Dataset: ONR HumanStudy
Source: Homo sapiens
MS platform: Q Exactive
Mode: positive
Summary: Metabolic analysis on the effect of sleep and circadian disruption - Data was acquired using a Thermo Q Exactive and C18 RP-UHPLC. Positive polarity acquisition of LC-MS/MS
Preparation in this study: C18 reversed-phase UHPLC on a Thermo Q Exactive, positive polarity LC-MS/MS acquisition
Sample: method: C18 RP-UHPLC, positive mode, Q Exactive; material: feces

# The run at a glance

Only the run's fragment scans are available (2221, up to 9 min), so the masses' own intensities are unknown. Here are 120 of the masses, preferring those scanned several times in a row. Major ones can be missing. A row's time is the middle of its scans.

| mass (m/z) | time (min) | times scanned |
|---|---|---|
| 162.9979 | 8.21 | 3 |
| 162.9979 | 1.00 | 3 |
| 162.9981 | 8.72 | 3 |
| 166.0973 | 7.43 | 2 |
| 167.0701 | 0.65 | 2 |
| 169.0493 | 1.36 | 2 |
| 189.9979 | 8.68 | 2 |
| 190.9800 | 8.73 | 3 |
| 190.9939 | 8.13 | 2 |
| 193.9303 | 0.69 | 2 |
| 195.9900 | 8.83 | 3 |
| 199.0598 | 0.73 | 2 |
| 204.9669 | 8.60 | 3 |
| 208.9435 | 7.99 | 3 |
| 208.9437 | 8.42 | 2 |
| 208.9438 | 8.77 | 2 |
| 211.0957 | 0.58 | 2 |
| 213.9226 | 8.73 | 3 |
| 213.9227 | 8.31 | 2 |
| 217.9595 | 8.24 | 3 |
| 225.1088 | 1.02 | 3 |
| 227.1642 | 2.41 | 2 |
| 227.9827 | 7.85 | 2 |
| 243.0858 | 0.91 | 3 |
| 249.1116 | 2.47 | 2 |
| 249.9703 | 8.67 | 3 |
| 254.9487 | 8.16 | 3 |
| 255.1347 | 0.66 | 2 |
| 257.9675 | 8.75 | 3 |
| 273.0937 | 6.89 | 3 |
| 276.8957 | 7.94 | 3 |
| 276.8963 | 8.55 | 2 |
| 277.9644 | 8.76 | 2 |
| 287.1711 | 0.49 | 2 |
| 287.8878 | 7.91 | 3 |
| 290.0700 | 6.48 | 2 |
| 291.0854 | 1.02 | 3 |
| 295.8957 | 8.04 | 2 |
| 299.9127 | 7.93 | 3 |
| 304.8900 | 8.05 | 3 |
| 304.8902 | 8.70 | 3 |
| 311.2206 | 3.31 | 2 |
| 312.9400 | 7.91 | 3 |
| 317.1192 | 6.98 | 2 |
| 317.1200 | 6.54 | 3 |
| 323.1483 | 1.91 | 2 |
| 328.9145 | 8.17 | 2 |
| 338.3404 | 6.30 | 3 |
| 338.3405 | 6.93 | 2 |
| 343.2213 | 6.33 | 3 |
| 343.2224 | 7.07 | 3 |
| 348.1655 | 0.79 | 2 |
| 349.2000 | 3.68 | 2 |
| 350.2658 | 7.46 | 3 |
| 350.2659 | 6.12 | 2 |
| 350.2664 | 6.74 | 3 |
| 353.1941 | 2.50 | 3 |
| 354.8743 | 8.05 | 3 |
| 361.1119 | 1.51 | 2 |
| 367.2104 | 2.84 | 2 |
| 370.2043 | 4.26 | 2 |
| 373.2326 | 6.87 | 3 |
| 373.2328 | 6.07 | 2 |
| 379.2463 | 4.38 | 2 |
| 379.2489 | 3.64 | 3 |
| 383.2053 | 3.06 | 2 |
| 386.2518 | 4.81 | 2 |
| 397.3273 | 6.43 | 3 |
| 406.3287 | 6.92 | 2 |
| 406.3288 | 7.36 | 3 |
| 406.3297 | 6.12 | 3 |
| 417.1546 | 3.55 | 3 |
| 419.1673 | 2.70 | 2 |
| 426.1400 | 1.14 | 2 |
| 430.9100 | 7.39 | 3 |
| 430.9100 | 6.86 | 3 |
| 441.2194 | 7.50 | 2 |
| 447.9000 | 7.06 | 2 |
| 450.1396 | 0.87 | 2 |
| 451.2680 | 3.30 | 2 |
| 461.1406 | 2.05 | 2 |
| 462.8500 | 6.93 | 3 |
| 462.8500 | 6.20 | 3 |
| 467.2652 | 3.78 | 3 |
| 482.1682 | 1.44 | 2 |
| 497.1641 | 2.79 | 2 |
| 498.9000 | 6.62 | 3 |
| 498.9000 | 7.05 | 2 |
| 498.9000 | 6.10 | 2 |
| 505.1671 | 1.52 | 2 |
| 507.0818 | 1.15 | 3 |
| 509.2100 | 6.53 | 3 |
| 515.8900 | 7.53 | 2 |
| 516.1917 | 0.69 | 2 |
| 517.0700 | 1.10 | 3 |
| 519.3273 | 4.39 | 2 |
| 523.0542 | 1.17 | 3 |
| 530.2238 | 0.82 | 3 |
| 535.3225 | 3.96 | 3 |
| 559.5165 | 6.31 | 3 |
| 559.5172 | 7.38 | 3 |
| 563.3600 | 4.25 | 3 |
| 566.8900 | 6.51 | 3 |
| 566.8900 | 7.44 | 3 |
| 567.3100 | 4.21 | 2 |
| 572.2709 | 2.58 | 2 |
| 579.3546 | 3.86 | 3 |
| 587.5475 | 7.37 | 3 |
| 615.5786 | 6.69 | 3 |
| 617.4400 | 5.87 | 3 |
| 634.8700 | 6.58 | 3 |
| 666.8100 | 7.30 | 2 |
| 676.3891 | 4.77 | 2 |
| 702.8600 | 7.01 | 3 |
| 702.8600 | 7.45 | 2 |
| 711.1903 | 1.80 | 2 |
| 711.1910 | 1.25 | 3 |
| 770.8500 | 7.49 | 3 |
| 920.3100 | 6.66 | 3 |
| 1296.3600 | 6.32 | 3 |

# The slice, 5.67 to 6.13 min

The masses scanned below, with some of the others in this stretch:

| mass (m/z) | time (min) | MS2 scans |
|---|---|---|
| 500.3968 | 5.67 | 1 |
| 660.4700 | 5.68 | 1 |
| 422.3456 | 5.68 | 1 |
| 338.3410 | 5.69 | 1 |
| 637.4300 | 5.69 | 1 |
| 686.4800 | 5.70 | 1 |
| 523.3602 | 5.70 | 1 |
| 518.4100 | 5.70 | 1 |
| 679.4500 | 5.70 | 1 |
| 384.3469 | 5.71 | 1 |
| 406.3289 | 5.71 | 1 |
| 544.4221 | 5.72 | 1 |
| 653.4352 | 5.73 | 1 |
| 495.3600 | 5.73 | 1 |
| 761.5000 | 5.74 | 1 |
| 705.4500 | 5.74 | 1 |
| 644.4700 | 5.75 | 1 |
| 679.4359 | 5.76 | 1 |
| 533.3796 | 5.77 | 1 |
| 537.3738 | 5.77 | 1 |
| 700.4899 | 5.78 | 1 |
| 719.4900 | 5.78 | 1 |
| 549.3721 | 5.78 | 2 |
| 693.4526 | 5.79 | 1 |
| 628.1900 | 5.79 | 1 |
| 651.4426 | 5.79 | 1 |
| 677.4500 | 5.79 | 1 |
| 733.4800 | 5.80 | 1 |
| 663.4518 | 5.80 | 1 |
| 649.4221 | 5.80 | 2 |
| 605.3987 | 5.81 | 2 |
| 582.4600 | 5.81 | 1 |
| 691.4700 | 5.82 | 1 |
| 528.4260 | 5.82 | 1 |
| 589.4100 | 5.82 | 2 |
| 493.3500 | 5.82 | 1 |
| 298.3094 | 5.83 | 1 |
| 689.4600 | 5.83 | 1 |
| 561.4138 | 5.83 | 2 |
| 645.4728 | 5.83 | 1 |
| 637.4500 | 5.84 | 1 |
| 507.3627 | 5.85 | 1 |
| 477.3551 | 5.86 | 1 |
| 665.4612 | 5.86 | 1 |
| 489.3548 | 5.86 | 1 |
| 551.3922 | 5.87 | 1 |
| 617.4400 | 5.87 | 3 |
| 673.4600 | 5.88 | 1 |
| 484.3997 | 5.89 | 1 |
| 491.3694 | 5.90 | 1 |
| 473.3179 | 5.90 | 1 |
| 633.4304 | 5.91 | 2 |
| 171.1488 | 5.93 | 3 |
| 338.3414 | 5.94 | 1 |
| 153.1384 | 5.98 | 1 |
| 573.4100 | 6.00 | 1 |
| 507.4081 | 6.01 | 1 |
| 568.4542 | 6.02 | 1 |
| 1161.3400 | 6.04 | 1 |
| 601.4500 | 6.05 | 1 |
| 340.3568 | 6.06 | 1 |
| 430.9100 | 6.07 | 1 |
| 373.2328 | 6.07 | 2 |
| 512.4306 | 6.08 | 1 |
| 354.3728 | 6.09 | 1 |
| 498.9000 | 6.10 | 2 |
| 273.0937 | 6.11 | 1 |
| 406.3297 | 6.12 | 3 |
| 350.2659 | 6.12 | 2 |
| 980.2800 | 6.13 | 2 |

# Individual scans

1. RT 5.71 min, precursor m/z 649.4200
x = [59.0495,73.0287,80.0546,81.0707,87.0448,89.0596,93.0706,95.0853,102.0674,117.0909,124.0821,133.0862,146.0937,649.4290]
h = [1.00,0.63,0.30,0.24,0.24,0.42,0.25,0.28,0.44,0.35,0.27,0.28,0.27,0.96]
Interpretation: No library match. No confident formula. Fragments with one fitting formula: 93.0706 C7H9+, 89.0596 C4H9O2+, 87.0448 C4H7O2+, 81.0707 C6H9+, 73.0287 C3H5O2+, 59.0495 C3H7O+.

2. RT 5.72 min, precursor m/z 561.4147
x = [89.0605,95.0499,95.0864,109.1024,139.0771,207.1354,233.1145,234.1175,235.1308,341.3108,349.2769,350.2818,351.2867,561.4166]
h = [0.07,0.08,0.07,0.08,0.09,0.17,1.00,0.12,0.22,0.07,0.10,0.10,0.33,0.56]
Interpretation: Ion formula probably C32H58NaO6+. This scan alone may not settle the call.
Fragment ions: 95.0499 C6H7O+; 95.0864 C7H11+; 109.1024 C8H13+; 207.1354 C11H20NaO2+; 233.1145 C12H18NaO3+; 349.2769 C22H37O3+; 561.4166 C32H58NaO6+ (precursor)

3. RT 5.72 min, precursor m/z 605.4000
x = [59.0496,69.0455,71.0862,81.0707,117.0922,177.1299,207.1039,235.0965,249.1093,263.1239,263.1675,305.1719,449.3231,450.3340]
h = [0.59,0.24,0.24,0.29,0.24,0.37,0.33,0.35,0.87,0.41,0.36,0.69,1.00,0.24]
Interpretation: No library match. No confident formula. Fragments with one fitting formula: 117.0922 C6H13O2+, 81.0707 C6H9+, 71.0862 C5H11+, 69.0455 C3H5N2+, 59.0496 C3H7O+.

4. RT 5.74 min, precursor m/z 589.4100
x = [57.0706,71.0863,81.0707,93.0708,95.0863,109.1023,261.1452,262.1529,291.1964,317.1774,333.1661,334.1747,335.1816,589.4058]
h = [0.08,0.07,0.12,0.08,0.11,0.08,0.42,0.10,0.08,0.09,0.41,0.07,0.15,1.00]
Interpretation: Ion formula probably C33H58NaO7+. This scan alone may not settle the call.
Fragment ions: 57.0706 C4H9+; 71.0863 C5H11+; 81.0707 C6H9+; 93.0708 C7H9+; 95.0863 C7H11+; 109.1023 C8H13+; 261.1452 C14H22NaO3+; 291.1964 C18H27O3+; 317.1774 C19H25O4+; 333.1661 C17H26NaO5+; 335.1816 C17H28NaO5+; 589.4058 C33H58NaO7+ (precursor)

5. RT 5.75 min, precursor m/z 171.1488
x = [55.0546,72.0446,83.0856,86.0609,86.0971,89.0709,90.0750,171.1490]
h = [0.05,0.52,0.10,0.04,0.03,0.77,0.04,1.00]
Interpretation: Ion C9H19N2O+, likely [M+H]+ of C9H18N2O; structure open.
Ranked candidates for C9H18N2O [M+H]+: 3-Cyclohexyl-1,1-dimethylurea, CN(C)C(=O)NC1CCCCC1 0.28; none of these 0.72
Fragment ions: 55.0546 C4H7+; 72.0446 C3H6NO+ loss of C6H13N; 83.0856 C6H11+ loss of C3H8N2O; 86.0609 C4H8NO+ loss of C5H11N; 89.0709 C3H9N2O+ loss of C6H10; 171.1490 C9H19N2O+ (precursor)

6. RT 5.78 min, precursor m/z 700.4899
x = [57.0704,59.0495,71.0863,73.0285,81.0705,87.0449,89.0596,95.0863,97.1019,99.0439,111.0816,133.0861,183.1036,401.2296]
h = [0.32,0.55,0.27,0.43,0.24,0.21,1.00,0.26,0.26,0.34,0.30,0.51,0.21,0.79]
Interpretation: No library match. Ranked ion formulas (unconfirmed): C38H71NO8P+ 0.39. Fragments with one fitting formula: 111.0816 C7H11O+, 97.1019 C7H13+, 95.0863 C7H11+, 89.0596 C4H9O2+, 87.0449 C4H7O2+, 81.0705 C6H9+, 73.0285 C3H5O2+, 71.0863 C5H11+, 59.0495 C3H7O+, 57.0704 C4H9+.

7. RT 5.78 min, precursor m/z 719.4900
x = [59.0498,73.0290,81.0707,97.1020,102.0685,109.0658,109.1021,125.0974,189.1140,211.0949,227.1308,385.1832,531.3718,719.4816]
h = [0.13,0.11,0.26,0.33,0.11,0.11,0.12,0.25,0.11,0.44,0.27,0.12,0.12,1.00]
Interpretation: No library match. No confident formula. Fragments with one fitting formula: 125.0974 C8H13O+, 109.1021 C8H13+, 109.0658 C7H9O+, 97.1020 C7H13+, 81.0707 C6H9+, 73.0290 C3H5O2+, 59.0498 C3H7O+.

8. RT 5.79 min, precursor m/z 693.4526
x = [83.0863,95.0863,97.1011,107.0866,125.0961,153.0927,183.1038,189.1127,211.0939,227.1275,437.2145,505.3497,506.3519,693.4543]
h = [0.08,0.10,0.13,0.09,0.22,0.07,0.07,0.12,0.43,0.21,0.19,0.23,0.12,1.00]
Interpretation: Ion formula probably C37H66NaO10+.
Fragment ions: 83.0863 C6H11+; 95.0863 C7H11+; 97.1011 C7H13+; 107.0866 C8H11+; 125.0961 C8H13O+; 189.1127 C9H17O4+; 211.0939 C9H16NaO4+; 437.2145 C21H34NaO8+; 693.4543 C37H66NaO10+ (precursor)

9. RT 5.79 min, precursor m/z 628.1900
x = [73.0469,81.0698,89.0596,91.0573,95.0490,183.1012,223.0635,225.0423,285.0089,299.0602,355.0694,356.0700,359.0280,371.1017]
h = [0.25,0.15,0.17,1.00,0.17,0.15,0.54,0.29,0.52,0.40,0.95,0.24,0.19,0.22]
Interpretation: Reads as siloxane background ion.

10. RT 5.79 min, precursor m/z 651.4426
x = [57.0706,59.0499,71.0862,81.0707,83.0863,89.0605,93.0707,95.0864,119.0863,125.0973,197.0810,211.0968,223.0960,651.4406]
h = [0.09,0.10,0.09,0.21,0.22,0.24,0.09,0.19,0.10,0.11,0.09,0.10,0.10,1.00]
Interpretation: Ion formula probably C35H64NaO9+.
Fragment ions: 57.0706 C4H9+; 59.0499 C3H7O+; 71.0862 C5H11+; 81.0707 C6H9+; 83.0863 C6H11+; 93.0707 C7H9+; 95.0864 C7H11+; 119.0863 C9H11+; 125.0973 C8H13O+; 197.0810 C10H13O4+; 211.0968 C11H15O4+; 651.4406 C35H64NaO9+ (precursor)

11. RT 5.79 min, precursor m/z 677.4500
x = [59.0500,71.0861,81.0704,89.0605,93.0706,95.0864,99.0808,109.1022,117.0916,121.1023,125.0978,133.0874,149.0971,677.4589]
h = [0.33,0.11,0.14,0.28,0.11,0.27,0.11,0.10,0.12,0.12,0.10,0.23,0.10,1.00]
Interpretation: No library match. No confident formula. Fragments with one fitting formula: 149.0971 C10H13O+, 121.1023 C9H13+, 109.1022 C8H13+, 95.0864 C7H11+, 93.0706 C7H9+, 89.0605 C4H9O2+, 81.0704 C6H9+, 71.0861 C5H11+, 59.0500 C3H7O+.

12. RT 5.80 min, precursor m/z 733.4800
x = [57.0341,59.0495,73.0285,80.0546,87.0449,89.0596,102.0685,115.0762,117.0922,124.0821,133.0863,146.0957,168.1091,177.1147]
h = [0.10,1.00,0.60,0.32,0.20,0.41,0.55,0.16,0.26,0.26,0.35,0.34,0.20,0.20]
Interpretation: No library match. No confident formula. Fragments with one fitting formula: 117.0922 C6H13O2+, 89.0596 C4H9O2+, 87.0449 C4H7O2+, 73.0285 C3H5O2+, 59.0495 C3H7O+, 57.0341 C3H5O+.

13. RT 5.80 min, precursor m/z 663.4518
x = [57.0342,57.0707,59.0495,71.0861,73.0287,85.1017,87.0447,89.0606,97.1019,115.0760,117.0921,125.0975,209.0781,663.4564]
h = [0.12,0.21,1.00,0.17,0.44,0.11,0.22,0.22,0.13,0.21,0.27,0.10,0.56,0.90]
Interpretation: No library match. No confident formula. Fragments with one fitting formula: 125.0975 C8H13O+, 117.0921 C6H13O2+, 97.1019 C7H13+, 89.0606 C4H9O2+, 87.0447 C4H7O2+, 85.1017 C6H13+, 73.0287 C3H5O2+, 71.0861 C5H11+, 59.0495 C3H7O+, 57.0707 C4H9+, 57.0342 C3H5O+.

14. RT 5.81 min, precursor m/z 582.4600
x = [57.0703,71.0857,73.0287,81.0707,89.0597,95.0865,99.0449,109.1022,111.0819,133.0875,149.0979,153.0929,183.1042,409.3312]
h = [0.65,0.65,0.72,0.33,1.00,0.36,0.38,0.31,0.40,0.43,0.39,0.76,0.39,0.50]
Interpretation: Ion formula C30H64NO9+; adduct and structure open. This scan alone may not settle the call.
Fragment ions: 57.0703 C4H9+; 71.0857 C5H11+; 73.0287 C3H5O2+; 81.0707 C6H9+; 89.0597 C4H9O2+; 95.0865 C7H11+; 99.0449 C5H7O2+; 109.1022 C8H13+; 111.0819 C7H11O+

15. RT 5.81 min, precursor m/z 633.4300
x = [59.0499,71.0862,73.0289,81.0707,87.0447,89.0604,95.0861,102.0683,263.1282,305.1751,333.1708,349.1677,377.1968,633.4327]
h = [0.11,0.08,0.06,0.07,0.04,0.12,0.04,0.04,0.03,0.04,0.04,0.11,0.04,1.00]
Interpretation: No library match. No confident formula. Fragments with one fitting formula: 95.0861 C7H11+, 89.0604 C4H9O2+, 87.0447 C4H7O2+, 81.0707 C6H9+, 73.0289 C3H5O2+, 71.0862 C5H11+, 59.0499 C3H7O+.

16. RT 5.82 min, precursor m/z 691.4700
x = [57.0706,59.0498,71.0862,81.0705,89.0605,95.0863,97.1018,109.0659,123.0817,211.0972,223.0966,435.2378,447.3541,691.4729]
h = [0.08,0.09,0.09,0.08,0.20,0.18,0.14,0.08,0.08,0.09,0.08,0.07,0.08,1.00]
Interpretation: Ion formula probably C38H68NaO9+.
Fragment ions: 57.0706 C4H9+; 59.0498 C3H7O+; 71.0862 C5H11+; 81.0705 C6H9+; 95.0863 C7H11+; 97.1018 C7H13+; 109.0659 C7H9O+; 123.0817 C8H11O+; 211.0972 C11H15O4+; 223.0966 C12H15O4+; 435.2378 C22H36NaO7+; 691.4729 C38H68NaO9+ (precursor)

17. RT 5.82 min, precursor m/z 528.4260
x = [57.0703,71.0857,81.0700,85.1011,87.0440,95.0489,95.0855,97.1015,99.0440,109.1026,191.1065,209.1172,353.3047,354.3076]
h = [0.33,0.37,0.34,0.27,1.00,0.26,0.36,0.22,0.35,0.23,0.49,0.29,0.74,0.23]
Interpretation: Ion C30H58NO6+, likely [M+NH4]+ of C30H54O6; structure open.
Fragment ions: 57.0703 C4H9+; 71.0857 C5H11+; 81.0700 C6H9+; 85.1011 C6H13+; 87.0440 C4H7O2+; 95.0489 C6H7O+; 95.0855 C7H11+; 97.1015 C7H13+; 99.0440 C5H7O2+; 109.1026 C8H13+; 191.1065 C12H15O2+; 209.1172 C12H17O3+; 353.3047 C22H41O3+

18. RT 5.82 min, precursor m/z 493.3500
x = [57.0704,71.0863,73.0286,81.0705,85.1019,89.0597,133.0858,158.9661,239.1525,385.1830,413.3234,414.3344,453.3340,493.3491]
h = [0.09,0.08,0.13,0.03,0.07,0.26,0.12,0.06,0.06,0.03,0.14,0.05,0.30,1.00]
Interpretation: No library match. No confident formula. Fragments with one fitting formula: 89.0597 C4H9O2+, 85.1019 C6H13+, 81.0705 C6H9+, 73.0286 C3H5O2+, 71.0863 C5H11+, 57.0704 C4H9+.

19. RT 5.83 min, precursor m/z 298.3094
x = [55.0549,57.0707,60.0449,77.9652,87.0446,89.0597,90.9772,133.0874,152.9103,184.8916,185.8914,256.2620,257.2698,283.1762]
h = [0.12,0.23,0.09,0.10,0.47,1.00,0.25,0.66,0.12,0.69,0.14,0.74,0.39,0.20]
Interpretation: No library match. No confident formula. Mass differences fit C3H6 to 256.2620. Fragments with one fitting formula: 89.0597 C4H9O2+, 87.0446 C4H7O2+, 60.0449 C2H6NO+, 57.0707 C4H9+, 55.0549 C4H7+.

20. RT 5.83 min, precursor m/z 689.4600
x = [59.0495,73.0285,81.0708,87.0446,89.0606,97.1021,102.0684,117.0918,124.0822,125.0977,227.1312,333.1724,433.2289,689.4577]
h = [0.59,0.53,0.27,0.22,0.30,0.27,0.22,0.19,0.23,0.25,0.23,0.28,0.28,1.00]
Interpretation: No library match. No confident formula. Fragments with one fitting formula: 97.1021 C7H13+, 89.0606 C4H9O2+, 87.0446 C4H7O2+, 81.0708 C6H9+, 73.0285 C3H5O2+, 59.0495 C3H7O+.

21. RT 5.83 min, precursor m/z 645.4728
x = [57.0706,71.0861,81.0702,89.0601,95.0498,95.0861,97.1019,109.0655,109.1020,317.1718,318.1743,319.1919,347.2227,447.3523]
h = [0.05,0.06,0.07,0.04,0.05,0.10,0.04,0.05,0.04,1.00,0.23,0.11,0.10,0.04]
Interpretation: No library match. No confident formula. Fragments with one fitting formula: 95.0861 C7H11+, 81.0702 C6H9+, 71.0861 C5H11+, 57.0706 C4H9+.

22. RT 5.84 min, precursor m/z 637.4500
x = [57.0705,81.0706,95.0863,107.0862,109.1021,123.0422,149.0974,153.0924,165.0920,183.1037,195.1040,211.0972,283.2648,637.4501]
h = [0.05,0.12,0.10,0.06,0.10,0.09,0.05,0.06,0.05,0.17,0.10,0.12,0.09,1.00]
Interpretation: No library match. No confident formula. Fragments with one fitting formula: 153.0924 C9H13O2+, 109.1021 C8H13+, 107.0862 C8H11+, 95.0863 C7H11+, 81.0706 C6H9+, 57.0705 C4H9+.

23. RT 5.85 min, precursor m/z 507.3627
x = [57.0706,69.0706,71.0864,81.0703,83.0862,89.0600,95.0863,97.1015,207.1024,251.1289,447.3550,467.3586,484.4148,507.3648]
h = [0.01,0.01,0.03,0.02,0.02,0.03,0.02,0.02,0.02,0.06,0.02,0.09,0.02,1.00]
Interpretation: Ion formula C28H52NaO6+; adduct and structure open. Likely class: Glycerolipids. This scan alone may not settle the call.
Fragment ions: 57.0706 C4H9+; 69.0706 C5H9+; 71.0864 C5H11+; 81.0703 C6H9+; 83.0862 C6H11+; 95.0863 C7H11+; 97.1015 C7H13+; 207.1024 C12H15O3+; 251.1289 C14H19O4+; 507.3648 C28H52NaO6+ (precursor)

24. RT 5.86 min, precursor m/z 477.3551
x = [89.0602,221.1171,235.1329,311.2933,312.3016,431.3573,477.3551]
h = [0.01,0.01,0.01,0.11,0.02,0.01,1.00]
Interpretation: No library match. Ranked ion formulas (unconfirmed): C29H49O5+ 0.24; C24H49N2O7+ 0.11. Fragments with one fitting formula: 89.0602 C4H9O2+.

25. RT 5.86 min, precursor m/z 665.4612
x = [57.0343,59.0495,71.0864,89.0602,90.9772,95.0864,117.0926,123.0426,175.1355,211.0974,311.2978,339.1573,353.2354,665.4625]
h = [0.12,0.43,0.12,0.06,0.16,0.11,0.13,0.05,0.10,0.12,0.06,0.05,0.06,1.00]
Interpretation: Ion C36H66NaO9+, likely [M+Na]+ of C36H66O9; structure open. This scan alone may not settle the call.
Fragment ions: 57.0343 C3H5O+; 59.0495 C3H7O+; 71.0864 C5H11+; 95.0864 C7H11+; 211.0974 C11H15O4+; 353.2354 C20H33O5+; 665.4625 C36H66NaO9+ (precursor)

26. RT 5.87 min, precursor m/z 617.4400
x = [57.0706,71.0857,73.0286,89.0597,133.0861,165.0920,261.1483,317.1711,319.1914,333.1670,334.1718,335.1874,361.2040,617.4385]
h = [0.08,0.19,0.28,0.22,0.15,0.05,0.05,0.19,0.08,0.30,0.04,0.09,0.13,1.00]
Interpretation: Ion formula probably C35H62NaO7+. This ion alone may not settle the call.
Fragment ions: 57.0706 C4H9+; 71.0857 C5H11+; 73.0286 C3H5O2+; 165.0920 C10H13O2+; 317.1711 C17H26NaO4+; 319.1914 C19H27O4+; 335.1874 C19H27O5+; 617.4385 C35H62NaO7+ (precursor)

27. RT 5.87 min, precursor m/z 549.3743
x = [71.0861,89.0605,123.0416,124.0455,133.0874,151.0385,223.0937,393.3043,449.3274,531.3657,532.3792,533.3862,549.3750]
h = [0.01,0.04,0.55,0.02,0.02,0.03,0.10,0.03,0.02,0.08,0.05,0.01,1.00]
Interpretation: Ion formula probably C30H54NaO7+.
Fragment ions: 123.0416 C5H8NaO2+; 151.0385 C8H7O3+; 223.0937 C10H16NaO4+; 531.3657 C30H52NaO6+ loss of H2O; 549.3750 C30H54NaO7+ (precursor)

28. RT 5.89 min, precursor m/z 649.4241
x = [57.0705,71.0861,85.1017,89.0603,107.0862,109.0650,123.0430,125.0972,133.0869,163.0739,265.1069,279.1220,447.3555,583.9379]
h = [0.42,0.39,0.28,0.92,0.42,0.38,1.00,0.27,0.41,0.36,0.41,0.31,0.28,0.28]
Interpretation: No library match. No confident formula. Fragments with one fitting formula: 125.0972 C8H13O+, 107.0862 C8H11+, 89.0603 C4H9O2+, 85.1017 C6H13+, 71.0861 C5H11+, 57.0705 C4H9+.

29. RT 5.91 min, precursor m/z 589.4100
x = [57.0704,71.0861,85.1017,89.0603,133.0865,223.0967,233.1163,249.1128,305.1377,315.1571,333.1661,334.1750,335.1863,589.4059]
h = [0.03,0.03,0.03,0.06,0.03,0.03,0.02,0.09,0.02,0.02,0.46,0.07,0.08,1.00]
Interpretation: Ion formula probably C33H58NaO7+. This scan alone may not settle the call.
Fragment ions: 57.0704 C4H9+; 71.0861 C5H11+; 85.1017 C6H13+; 223.0967 C12H15O4+; 249.1128 C14H17O4+; 333.1661 C17H26NaO5+; 335.1863 C19H27O5+; 589.4059 C33H58NaO7+ (precursor)

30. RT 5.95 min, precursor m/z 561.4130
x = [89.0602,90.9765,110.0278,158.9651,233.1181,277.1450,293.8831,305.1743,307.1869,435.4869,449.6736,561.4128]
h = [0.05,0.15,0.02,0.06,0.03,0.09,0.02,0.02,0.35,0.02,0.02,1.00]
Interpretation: Ion formula probably C32H58NaO6+. This ion alone may not settle the call.
Fragment ions: 233.1181 C14H17O3+; 277.1450 C16H21O4+; 307.1869 C16H28NaO4+; 561.4128 C32H58NaO6+ (precursor)

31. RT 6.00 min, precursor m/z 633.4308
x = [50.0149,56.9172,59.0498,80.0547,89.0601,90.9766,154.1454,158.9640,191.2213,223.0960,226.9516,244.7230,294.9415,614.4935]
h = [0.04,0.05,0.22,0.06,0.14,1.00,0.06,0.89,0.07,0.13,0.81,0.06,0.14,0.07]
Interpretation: Ion formula probably C35H62NaO8+. This ion alone may not settle the call. Much of the strong signal is not assigned to this ion.

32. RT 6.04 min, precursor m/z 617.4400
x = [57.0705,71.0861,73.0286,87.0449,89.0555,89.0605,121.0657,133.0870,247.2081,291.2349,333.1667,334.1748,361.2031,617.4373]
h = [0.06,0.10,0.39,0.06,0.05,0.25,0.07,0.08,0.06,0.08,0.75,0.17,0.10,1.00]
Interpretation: Ion C35H62NaO7+, likely [M+Na]+ of C35H62O7; structure open. This ion alone may not settle the call.
Fragment ions: 57.0705 C4H9+; 71.0861 C5H11+; 73.0286 C3H5O2+; 87.0449 C4H7O2+; 121.0657 C8H9O+; 617.4373 C35H62NaO7+ (precursor)

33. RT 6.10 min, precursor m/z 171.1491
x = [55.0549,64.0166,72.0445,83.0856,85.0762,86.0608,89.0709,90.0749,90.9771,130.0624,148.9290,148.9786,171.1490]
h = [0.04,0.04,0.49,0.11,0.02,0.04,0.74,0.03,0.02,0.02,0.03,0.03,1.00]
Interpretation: Ion C9H19N2O+, likely [M+H]+ of C9H18N2O; structure open.
Ranked candidates for C9H18N2O [M+H]+: 3-Cyclohexyl-1,1-dimethylurea, CN(C)C(=O)NC1CCCCC1 0.28; none of these 0.72
Fragment ions: 55.0549 C4H7+; 72.0445 C3H6NO+ loss of C6H13N; 83.0856 C6H11+ loss of C3H8N2O; 86.0608 C4H8NO+ loss of C5H11N; 89.0709 C3H9N2O+ loss of C6H10; 171.1490 C9H19N2O+ (precursor)

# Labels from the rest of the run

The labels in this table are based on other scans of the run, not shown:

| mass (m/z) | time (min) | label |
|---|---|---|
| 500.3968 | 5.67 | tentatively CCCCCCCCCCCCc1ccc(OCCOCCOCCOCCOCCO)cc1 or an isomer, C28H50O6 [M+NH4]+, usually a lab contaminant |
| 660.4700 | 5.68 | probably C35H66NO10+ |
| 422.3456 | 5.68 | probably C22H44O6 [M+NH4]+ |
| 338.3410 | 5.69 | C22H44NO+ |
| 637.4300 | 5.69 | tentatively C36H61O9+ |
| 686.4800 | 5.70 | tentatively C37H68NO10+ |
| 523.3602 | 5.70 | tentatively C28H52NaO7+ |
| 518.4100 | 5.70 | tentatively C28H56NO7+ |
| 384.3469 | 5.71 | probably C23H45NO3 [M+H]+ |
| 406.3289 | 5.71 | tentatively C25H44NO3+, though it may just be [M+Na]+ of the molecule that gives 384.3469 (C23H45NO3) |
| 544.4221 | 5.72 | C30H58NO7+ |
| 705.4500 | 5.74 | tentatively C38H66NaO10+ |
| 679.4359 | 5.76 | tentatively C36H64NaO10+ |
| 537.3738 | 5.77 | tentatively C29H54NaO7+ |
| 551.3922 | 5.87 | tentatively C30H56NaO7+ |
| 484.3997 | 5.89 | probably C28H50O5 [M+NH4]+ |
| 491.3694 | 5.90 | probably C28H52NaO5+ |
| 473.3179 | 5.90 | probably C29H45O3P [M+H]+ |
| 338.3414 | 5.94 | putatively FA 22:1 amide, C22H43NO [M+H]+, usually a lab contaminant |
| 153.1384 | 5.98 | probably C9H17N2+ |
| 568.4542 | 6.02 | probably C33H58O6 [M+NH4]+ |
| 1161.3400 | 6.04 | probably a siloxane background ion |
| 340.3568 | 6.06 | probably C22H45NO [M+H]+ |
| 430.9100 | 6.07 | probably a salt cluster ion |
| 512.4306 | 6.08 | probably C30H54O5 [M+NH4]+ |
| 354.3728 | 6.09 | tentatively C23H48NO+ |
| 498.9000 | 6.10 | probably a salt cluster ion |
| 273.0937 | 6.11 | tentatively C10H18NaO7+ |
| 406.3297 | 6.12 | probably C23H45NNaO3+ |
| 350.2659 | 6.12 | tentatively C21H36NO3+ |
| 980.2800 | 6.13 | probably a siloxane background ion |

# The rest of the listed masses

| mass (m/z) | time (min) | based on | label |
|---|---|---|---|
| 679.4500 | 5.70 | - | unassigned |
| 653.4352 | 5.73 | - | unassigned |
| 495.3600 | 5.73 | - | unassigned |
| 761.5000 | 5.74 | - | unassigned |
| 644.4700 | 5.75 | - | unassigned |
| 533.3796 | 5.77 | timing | probably [M+Na]+ of the molecule that gives 528.4260 (C30H54O6) |
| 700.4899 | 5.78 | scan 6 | unassigned |
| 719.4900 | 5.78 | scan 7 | unassigned |
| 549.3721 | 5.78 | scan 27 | tentatively C30H54NaO7+ |
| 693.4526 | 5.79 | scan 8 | tentatively C37H66NaO10+ |
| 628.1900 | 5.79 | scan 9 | probably a siloxane background ion |
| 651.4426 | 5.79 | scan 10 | tentatively C35H64NaO9+ |
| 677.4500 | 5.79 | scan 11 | unassigned |
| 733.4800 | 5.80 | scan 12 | unassigned |
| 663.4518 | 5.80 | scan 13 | unassigned |
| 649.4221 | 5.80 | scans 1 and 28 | unassigned |
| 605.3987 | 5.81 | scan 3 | unassigned |
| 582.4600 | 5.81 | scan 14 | probably C30H64NO9+ |
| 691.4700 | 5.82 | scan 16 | tentatively C38H68NaO9+ |
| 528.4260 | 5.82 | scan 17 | probably C30H54O6 [M+NH4]+ |
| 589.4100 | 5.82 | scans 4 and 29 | tentatively C33H58NaO7+ |
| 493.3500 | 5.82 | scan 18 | unassigned |
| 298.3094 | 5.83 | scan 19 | unassigned |
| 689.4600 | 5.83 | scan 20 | unassigned |
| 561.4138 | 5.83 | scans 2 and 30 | tentatively C32H58NaO6+ |
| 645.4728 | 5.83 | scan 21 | unassigned |
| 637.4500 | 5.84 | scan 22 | unassigned |
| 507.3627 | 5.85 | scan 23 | probably C28H52NaO6+ |
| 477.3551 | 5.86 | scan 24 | unassigned |
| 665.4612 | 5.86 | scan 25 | probably C36H66O9 [M+Na]+ |
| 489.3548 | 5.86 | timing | probably [M+Na]+ of the molecule that gives 484.3997 (C28H50O5) |
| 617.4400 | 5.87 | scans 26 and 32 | probably C35H62O7 [M+Na]+ |
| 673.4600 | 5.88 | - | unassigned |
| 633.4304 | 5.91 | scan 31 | tentatively C35H62NaO8+ (the spectrum may be mixed) |
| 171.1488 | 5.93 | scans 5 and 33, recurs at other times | probably C9H18N2O [M+H]+ (perhaps background, or a peak's tail) |
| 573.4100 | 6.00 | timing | probably [M+Na]+ of the molecule that gives 568.4542 (C33H58O6) |
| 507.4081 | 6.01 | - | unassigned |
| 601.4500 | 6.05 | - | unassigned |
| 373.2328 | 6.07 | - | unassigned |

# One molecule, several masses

- At 5.82 min, 2 masses probably come from one molecule, C30H54O6: 528.4260 [M+NH4]+ and 533.3796 [M+Na]+.
- At 5.89 min, 2 masses probably come from one molecule, C28H50O5: 484.3997 [M+NH4]+ and 489.3548 [M+Na]+.
- At 6.02 min, 2 masses probably come from one molecule, C33H58O6: 568.4542 [M+NH4]+ and 573.4100 [M+Na]+.